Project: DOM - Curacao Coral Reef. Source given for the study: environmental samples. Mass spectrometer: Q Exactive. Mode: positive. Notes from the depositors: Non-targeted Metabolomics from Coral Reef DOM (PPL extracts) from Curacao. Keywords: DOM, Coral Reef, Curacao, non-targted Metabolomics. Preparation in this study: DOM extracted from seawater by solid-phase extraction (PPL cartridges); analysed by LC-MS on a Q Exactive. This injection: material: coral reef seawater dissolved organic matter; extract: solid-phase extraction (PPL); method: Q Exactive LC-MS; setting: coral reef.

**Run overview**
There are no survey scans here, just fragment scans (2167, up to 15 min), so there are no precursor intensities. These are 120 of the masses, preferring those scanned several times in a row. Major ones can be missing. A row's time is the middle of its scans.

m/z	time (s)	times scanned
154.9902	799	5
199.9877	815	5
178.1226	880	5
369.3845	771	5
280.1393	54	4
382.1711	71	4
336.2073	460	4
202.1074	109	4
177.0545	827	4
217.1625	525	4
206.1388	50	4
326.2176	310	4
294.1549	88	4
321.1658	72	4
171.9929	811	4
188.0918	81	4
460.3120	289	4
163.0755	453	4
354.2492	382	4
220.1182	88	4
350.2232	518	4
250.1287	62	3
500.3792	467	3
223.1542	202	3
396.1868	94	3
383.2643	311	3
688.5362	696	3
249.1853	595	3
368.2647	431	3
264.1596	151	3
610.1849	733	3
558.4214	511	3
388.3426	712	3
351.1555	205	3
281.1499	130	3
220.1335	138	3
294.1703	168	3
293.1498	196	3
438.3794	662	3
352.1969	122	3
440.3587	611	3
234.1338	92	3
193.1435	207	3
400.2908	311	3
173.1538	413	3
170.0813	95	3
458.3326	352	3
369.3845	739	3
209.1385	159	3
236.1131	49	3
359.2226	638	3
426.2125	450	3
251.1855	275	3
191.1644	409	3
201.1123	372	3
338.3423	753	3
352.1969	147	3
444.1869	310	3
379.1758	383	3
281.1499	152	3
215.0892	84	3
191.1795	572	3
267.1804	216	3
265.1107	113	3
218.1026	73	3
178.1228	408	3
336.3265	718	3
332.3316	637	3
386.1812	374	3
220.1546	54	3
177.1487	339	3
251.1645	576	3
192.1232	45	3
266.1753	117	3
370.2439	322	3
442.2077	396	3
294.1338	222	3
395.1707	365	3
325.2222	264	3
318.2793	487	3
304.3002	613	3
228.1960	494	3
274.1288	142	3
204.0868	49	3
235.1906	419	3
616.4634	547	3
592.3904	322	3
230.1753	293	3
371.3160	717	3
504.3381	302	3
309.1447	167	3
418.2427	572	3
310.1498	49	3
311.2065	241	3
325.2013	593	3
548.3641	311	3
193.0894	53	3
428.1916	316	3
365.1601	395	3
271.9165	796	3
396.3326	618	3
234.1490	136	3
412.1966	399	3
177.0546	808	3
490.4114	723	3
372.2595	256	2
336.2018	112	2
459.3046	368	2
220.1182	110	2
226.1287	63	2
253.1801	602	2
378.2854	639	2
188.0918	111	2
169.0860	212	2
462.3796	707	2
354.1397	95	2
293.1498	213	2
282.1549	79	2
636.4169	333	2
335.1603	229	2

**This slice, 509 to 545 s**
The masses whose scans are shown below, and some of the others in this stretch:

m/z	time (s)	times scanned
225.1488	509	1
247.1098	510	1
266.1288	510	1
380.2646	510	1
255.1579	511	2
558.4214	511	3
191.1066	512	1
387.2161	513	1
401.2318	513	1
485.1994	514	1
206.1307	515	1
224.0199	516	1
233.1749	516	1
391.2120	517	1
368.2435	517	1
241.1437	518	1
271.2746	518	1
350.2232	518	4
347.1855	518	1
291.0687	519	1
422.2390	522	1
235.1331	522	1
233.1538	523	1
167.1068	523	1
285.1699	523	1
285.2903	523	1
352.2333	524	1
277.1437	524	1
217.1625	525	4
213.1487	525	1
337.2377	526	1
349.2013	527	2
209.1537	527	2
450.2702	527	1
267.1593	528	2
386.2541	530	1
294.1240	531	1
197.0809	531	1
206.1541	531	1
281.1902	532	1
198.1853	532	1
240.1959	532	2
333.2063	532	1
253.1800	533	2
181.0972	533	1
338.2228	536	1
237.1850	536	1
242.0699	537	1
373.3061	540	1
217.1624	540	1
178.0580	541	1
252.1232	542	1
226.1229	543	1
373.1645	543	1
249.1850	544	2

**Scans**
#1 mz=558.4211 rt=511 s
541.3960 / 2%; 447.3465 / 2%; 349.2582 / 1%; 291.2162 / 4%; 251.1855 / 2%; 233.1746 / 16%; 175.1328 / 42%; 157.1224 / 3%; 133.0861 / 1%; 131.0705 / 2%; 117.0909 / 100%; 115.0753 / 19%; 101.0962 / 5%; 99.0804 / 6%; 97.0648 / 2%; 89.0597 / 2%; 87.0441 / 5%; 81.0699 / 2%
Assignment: Fragments: 175.1328 C9H19O3+, 117.0909 C6H13O2+, 115.0753 C6H11O2+. Tentatively PPG (9), CC(O)COC(C)COC(C)COC(C)COC(C)COC(C)COC(C)COC(C)COC(C)CO (C27H56O10, [M+NH4]+). Estimated probability 0.67. Likely class: Organooxygen compounds.
Possible structures for C27H56O10 [M+NH4]+ (probability): 0.67 PPG (9), CC(O)COC(C)COC(C)COC(C)COC(C)COC(C)COC(C)COC(C)COC(C)CO | 0.33 not listed

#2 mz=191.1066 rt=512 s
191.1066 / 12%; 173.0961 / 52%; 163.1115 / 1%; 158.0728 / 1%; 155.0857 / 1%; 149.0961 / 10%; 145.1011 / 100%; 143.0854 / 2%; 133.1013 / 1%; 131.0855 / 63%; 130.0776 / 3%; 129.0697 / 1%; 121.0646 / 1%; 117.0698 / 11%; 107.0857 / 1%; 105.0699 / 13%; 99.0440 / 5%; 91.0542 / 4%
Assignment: Fragment formulas: 173.0961 C12H13O+, 145.1011 C11H13+, 131.0855 C10H11+, 105.0699 C8H9+. The ion is C12H15O2+. Estimated probability 1.00.

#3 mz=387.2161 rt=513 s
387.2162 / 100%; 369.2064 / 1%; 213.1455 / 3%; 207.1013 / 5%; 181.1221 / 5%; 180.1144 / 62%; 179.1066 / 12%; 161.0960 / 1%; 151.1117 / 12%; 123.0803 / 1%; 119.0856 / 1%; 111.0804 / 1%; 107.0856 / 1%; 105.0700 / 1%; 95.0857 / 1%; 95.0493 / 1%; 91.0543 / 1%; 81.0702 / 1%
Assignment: Peaks explained: 207.1013 C12H15O3+, 181.1221 C11H17O2+, 179.1066 C11H15O2+, 151.1117 C10H15O+. The ion is C23H31O5+. Estimated probability 0.99. Likely class: Pyrans.

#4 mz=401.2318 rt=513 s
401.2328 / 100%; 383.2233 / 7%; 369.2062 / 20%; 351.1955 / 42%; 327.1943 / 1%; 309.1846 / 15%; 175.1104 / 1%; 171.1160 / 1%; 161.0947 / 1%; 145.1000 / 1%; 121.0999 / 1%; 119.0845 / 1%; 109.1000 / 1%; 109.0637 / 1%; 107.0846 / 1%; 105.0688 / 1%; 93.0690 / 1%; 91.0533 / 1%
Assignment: Fragment formulas: 369.2062 C23H29O4+, 351.1955 C23H27O3+, 309.1846 C21H25O2+. C24H33O5+; most likely C24H32O5 as [M+H]+. No structure assigned. Estimated probability 0.73. Likely class: Steroids and steroid derivatives.
Possible structures for C24H32O5 [M+H]+ (probability): 0.23 COC(=O)C1C=C2CC(O)CCC2(C)C2=CCC3(C)C(CCC34CCC(=O)O4)C21 | 0.04 COC(=O)CCC1(O)CCC2C3C4CC4C4=CC(=O)CCC4(C)C34OC4CC21C | 0.73 not listed

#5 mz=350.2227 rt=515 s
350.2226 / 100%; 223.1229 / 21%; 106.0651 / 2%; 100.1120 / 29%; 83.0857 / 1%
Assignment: Fragment formulas: 223.1229 C15H15N2+, 100.1120 C6H14N+. Ion formula probably C22H28N3O+. Estimated probability 0.79.

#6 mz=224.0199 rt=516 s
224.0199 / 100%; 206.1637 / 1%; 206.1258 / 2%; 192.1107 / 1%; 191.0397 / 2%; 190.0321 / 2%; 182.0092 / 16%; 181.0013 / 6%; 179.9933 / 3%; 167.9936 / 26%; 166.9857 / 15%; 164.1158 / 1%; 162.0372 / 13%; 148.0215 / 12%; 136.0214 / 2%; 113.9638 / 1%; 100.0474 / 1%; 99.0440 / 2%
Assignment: Likely 1-(1,3-benzothiazol-2-ylsulfanyl)propan-2-one, CC(=O)CSc1nc2ccccc2s1 (C10H9NOS2, [M+H]+). Estimated probability 0.76. Likely class: Benzothiazoles.
Possible structures for C10H9NOS2 [M+H]+ (probability): 0.76 1-(1,3-benzothiazol-2-ylsulfanyl)propan-2-one, CC(=O)CSc1nc2ccccc2s1 | 0.24 not listed

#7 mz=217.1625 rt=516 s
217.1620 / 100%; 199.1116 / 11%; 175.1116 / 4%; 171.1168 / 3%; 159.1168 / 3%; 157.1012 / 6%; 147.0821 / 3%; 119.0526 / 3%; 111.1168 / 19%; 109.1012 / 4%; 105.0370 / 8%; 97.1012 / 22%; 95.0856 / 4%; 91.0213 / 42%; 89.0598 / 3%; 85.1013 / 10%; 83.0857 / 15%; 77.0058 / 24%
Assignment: Peaks explained: 111.1168 C8H15+, 97.1012 C7H13+, 91.0213 C3H7OS+, 85.1013 C6H13+, 83.0857 C6H11+, 77.0058 C2H5OS+. C12H25OS+; most likely C12H24OS as [M+H]+. No structure assigned. Estimated probability 0.91.

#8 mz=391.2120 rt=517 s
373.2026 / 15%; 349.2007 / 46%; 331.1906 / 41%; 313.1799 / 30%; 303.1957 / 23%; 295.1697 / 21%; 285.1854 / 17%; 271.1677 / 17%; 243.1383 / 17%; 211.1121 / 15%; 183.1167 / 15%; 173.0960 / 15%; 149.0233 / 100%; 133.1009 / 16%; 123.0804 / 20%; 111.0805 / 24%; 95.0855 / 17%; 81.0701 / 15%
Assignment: Assigned product ions: 349.2007 C20H29O5+, 331.1906 C20H27O4+, 149.0233 C8H5O3+. The ion is C22H31O6+. Estimated probability 1.00.

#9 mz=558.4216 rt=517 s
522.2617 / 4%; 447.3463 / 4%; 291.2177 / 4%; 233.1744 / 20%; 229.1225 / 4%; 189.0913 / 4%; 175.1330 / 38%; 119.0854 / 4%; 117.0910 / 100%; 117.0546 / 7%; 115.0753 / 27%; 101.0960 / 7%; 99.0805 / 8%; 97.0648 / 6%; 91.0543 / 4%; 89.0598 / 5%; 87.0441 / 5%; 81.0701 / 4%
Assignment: Peaks explained: 233.1744 C12H25O4+, 175.1330 C9H19O3+, 117.0910 C6H13O2+, 115.0753 C6H11O2+, 101.0960 C6H13O+, 99.0805 C6H11O+. Tentatively PPG (9), CC(O)COC(C)COC(C)COC(C)COC(C)COC(C)COC(C)COC(C)COC(C)CO (C27H56O10, [M+NH4]+). Estimated probability 0.64. Likely class: Organooxygen compounds.
Possible structures for C27H56O10 [M+NH4]+ (probability): 0.64 PPG (9), CC(O)COC(C)COC(C)COC(C)COC(C)COC(C)COC(C)COC(C)COC(C)CO | 0.36 not listed

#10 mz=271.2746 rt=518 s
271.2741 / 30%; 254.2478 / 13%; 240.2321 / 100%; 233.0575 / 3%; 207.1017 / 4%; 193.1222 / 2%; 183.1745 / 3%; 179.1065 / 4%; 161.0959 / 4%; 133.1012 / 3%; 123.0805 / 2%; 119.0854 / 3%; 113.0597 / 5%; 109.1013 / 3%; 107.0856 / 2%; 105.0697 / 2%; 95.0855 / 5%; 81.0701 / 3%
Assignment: Peaks explained: 254.2478 C16H32NO+, 240.2321 C15H30NO+, 95.0855 C7H11+. Tentatively N-[3-(methylamino)propyl]dodecanamide, CCCCCCCCCCCC(=O)NCCCNC or a related isomer (C16H34N2O, [M+H]+). Estimated probability 0.63.

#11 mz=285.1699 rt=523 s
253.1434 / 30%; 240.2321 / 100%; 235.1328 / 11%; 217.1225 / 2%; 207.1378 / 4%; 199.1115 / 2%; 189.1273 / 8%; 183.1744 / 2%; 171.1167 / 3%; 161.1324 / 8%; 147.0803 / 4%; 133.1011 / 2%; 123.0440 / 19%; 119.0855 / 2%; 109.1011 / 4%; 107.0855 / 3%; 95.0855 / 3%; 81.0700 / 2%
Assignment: Assigned ions: 253.1434 C14H21O4+, 235.1328 C14H19O3+, 189.1273 C13H17O+, 161.1324 C12H17+, 123.0440 C7H7O2+. C15H25O5+; most likely C15H24O5 as [M+H]+. No structure assigned.

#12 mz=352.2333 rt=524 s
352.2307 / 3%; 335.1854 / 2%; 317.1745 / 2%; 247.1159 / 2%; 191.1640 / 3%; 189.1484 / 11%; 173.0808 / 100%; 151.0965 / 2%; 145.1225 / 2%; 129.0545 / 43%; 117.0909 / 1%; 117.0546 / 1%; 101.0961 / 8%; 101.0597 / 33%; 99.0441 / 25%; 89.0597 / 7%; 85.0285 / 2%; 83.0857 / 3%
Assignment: Assigned ions: 173.0808 C8H13O4+, 129.0545 C6H9O3+, 101.0597 C5H9O2+. C16H34NO7+; most likely C16H30O7 as [M+NH4]+. No structure assigned. Estimated probability 0.98.
Possible structures for C16H30O7 [M+NH4]+ (probability): 0.18 CCCCOCCOCCOCCOC(=O)CCCC(=O)OC (in silico) | 0.82 not listed

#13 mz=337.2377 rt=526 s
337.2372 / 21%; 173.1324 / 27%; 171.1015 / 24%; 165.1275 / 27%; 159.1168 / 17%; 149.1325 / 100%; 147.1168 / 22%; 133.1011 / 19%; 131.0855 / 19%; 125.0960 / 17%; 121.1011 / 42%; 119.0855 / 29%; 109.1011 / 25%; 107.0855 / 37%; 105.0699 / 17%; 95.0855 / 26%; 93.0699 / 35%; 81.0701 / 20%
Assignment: Assigned product ions: 149.1325 C11H17+, 121.1011 C9H13+, 107.0855 C8H11+, 93.0699 C7H9+. The ion is C20H33O4+. Estimated probability 1.00.

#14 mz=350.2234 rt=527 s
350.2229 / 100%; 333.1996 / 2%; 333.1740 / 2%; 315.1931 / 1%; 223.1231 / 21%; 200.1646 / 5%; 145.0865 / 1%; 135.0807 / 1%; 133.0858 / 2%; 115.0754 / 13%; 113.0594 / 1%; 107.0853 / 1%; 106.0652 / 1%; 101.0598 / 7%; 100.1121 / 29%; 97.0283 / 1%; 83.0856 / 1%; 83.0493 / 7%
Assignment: Ion formula probably C22H28N3O+. This scan alone may not settle the call. Estimated probability 0.78.

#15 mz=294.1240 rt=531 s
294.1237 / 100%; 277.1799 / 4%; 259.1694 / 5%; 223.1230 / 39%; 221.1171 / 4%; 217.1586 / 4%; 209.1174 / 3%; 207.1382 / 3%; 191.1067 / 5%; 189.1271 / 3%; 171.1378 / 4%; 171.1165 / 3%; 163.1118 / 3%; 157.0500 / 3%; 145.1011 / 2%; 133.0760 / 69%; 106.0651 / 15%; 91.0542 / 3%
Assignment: Assigned ions: 223.1230 C15H15N2+, 133.0760 C8H9N2+, 106.0651 C7H8N+, 91.0542 C7H7+. C17H16N3O2+; most likely C17H15N3O2 as [M+H]+. No structure assigned. Estimated probability 0.90.

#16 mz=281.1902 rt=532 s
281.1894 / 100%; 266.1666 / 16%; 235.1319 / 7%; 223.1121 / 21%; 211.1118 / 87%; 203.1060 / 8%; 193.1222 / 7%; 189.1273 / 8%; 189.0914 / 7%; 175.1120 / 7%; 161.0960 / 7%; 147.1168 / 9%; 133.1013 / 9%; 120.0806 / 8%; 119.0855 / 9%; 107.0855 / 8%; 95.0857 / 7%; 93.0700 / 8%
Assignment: Fragments: 223.1121 C16H15O+, 211.1118 C15H15O+, 147.1168 C11H15+, 133.1013 C10H13+, 119.0855 C9H11+, 107.0855 C8H11+. The ion is C20H25O+. Estimated probability 1.00.

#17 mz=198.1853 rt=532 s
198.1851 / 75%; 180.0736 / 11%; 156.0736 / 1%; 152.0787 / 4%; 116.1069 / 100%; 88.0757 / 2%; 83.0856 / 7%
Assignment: Assigned product ions: 116.1069 C6H14NO+, 83.0856 C6H11+. Tentatively N-cyclohexylhexanamide, CCCCCC(=O)NC1CCCCC1 (C12H23NO, [M+H]+). Estimated probability 0.59.
Possible structures for C12H23NO [M+H]+ (probability): 0.59 N-cyclohexylhexanamide, CCCCCC(=O)NC1CCCCC1 | 0.41 not listed

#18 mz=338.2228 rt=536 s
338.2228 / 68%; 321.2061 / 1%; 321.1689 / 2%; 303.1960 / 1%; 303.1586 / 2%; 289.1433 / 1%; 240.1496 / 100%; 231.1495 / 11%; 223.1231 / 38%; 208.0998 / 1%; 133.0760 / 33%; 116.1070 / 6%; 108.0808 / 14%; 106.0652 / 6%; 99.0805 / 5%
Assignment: C21H28N3O+; most likely C21H27N3O as [M+H]+. No structure assigned. Estimated probability 0.96. Likely class: Benzene and substituted derivatives.
Possible structures for C21H27N3O [M+H]+ (probability): 0.15 CCCCCC(=O)NC(=Nc1ccc(C)cc1)Nc1ccc(C)cc1 (in silico) | 0.85 not listed

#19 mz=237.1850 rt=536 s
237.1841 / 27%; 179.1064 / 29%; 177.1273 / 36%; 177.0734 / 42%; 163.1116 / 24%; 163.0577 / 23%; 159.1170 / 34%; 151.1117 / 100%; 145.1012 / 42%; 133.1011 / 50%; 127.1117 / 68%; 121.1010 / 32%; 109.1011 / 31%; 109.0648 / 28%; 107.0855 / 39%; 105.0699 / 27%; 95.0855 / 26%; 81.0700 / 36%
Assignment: Assigned product ions: 151.1117 C10H15O+, 133.1011 C10H13+, 127.1117 C8H15O+, 107.0855 C8H11+. The ion is C15H25O2+. Estimated probability 1.00.

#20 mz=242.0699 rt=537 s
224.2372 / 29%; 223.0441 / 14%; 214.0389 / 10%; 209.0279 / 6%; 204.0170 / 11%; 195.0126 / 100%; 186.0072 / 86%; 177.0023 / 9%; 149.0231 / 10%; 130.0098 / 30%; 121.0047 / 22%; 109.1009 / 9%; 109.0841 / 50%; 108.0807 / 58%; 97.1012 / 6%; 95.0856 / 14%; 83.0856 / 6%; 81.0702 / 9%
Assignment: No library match. No formula scored well. Mass differences fit C4H8 to 186.0072. Fragments with one fitting formula: 109.1009 C8H13+, 108.0807 C7H10N+, 95.0856 C7H11+, 83.0856 C6H11+, 81.0702 C6H9+.

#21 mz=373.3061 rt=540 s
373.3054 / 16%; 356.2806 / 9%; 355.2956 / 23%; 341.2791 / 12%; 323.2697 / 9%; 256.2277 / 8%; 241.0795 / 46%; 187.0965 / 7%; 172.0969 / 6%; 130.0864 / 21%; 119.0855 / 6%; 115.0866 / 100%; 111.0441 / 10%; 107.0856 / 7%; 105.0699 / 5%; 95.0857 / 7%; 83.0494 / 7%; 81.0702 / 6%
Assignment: Fragments: 355.2956 C20H39N2O3+, 130.0864 C6H12NO2+, 115.0866 C5H11N2O+. C20H41N2O4+; most likely C20H40N2O4 as [M+H]+. No structure assigned. Estimated probability 0.94. Likely class: Carboxylic acids and derivatives.
Possible structures for C20H40N2O4 [M+H]+ (probability): 0.06 CCCCCCCCCCCCC(O)CC(=O)NC(CCCN)C(=O)O (in silico) | 0.94 not listed

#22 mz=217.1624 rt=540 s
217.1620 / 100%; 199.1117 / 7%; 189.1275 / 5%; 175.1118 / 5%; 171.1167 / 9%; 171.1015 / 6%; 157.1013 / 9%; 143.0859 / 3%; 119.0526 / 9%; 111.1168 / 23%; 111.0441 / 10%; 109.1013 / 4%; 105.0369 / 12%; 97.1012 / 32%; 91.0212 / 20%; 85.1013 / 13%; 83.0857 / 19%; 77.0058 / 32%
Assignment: C12H25OS+; most likely C12H24OS as [M+H]+. No structure assigned. This scan alone may not settle the call. Estimated probability 0.91.

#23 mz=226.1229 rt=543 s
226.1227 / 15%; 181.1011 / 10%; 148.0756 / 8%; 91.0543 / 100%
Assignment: Peaks explained: 181.1011 C14H13+, 148.0756 C9H10NO+, 91.0543 C7H7+. The ion is C15H16NO+. Estimated probability 1.00.

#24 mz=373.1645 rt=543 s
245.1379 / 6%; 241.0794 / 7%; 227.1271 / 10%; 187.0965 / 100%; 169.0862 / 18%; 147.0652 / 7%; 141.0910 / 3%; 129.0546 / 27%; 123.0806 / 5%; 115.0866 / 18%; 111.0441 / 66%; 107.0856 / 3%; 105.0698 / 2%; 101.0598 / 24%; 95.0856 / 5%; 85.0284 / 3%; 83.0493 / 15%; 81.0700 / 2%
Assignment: Assigned ions: 187.0965 C9H15O4+, 129.0546 C6H9O3+, 111.0441 C6H7O2+. Ion formula probably C21H25O6+. Estimated probability 0.57.

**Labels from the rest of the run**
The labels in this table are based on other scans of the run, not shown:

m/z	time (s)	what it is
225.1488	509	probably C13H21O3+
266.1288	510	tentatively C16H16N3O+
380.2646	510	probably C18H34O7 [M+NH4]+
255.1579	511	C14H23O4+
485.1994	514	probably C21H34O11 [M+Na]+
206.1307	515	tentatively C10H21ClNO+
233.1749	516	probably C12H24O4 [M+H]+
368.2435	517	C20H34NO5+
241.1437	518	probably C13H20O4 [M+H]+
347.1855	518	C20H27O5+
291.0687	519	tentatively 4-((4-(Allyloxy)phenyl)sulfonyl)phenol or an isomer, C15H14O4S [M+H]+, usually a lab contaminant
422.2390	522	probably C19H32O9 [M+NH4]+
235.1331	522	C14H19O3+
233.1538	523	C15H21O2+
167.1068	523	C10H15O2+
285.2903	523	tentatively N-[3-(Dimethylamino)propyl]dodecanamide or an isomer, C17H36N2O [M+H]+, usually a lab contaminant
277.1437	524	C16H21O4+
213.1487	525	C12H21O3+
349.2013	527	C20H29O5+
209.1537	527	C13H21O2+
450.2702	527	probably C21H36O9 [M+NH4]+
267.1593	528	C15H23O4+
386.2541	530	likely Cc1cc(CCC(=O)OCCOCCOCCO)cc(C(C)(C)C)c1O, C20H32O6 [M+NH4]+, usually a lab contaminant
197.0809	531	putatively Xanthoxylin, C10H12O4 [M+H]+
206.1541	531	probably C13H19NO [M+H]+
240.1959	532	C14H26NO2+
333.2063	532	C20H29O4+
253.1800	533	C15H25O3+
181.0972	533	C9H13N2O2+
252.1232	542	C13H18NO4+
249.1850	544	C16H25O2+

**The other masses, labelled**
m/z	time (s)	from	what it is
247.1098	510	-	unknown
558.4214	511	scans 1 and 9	tentatively PPG (9), C27H56O10 [M+NH4]+, usually a lab contaminant
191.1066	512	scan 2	C12H15O2+
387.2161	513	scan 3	C23H31O5+
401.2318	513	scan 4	probably C24H32O5 [M+H]+
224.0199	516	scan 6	likely 1-(1,3-benzothiazol-2-ylsulfanyl)propan-2-one, C10H9NOS2 [M+H]+, usually a lab contaminant
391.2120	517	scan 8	C22H31O6+
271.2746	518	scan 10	tentatively N-[3-(methylamino)propyl]dodecanamide or an isomer, C16H34N2O [M+H]+, usually a lab contaminant
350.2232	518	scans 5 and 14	tentatively C22H28N3O+
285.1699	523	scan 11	probably C15H24O5 [M+H]+
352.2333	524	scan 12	probably C16H30O7 [M+NH4]+
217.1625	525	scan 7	probably C12H24OS [M+H]+
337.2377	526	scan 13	C20H33O4+
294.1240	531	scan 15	probably C17H15N3O2 [M+H]+
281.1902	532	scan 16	C20H25O+
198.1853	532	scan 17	tentatively N-cyclohexylhexanamide, C12H23NO [M+H]+
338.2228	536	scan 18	probably C21H27N3O [M+H]+
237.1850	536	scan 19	C15H25O2+
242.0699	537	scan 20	unknown
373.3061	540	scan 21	probably C20H40N2O4 [M+H]+
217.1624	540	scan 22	probably C12H24OS [M+H]+
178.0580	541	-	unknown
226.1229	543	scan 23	C15H16NO+
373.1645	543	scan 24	tentatively C21H25O6+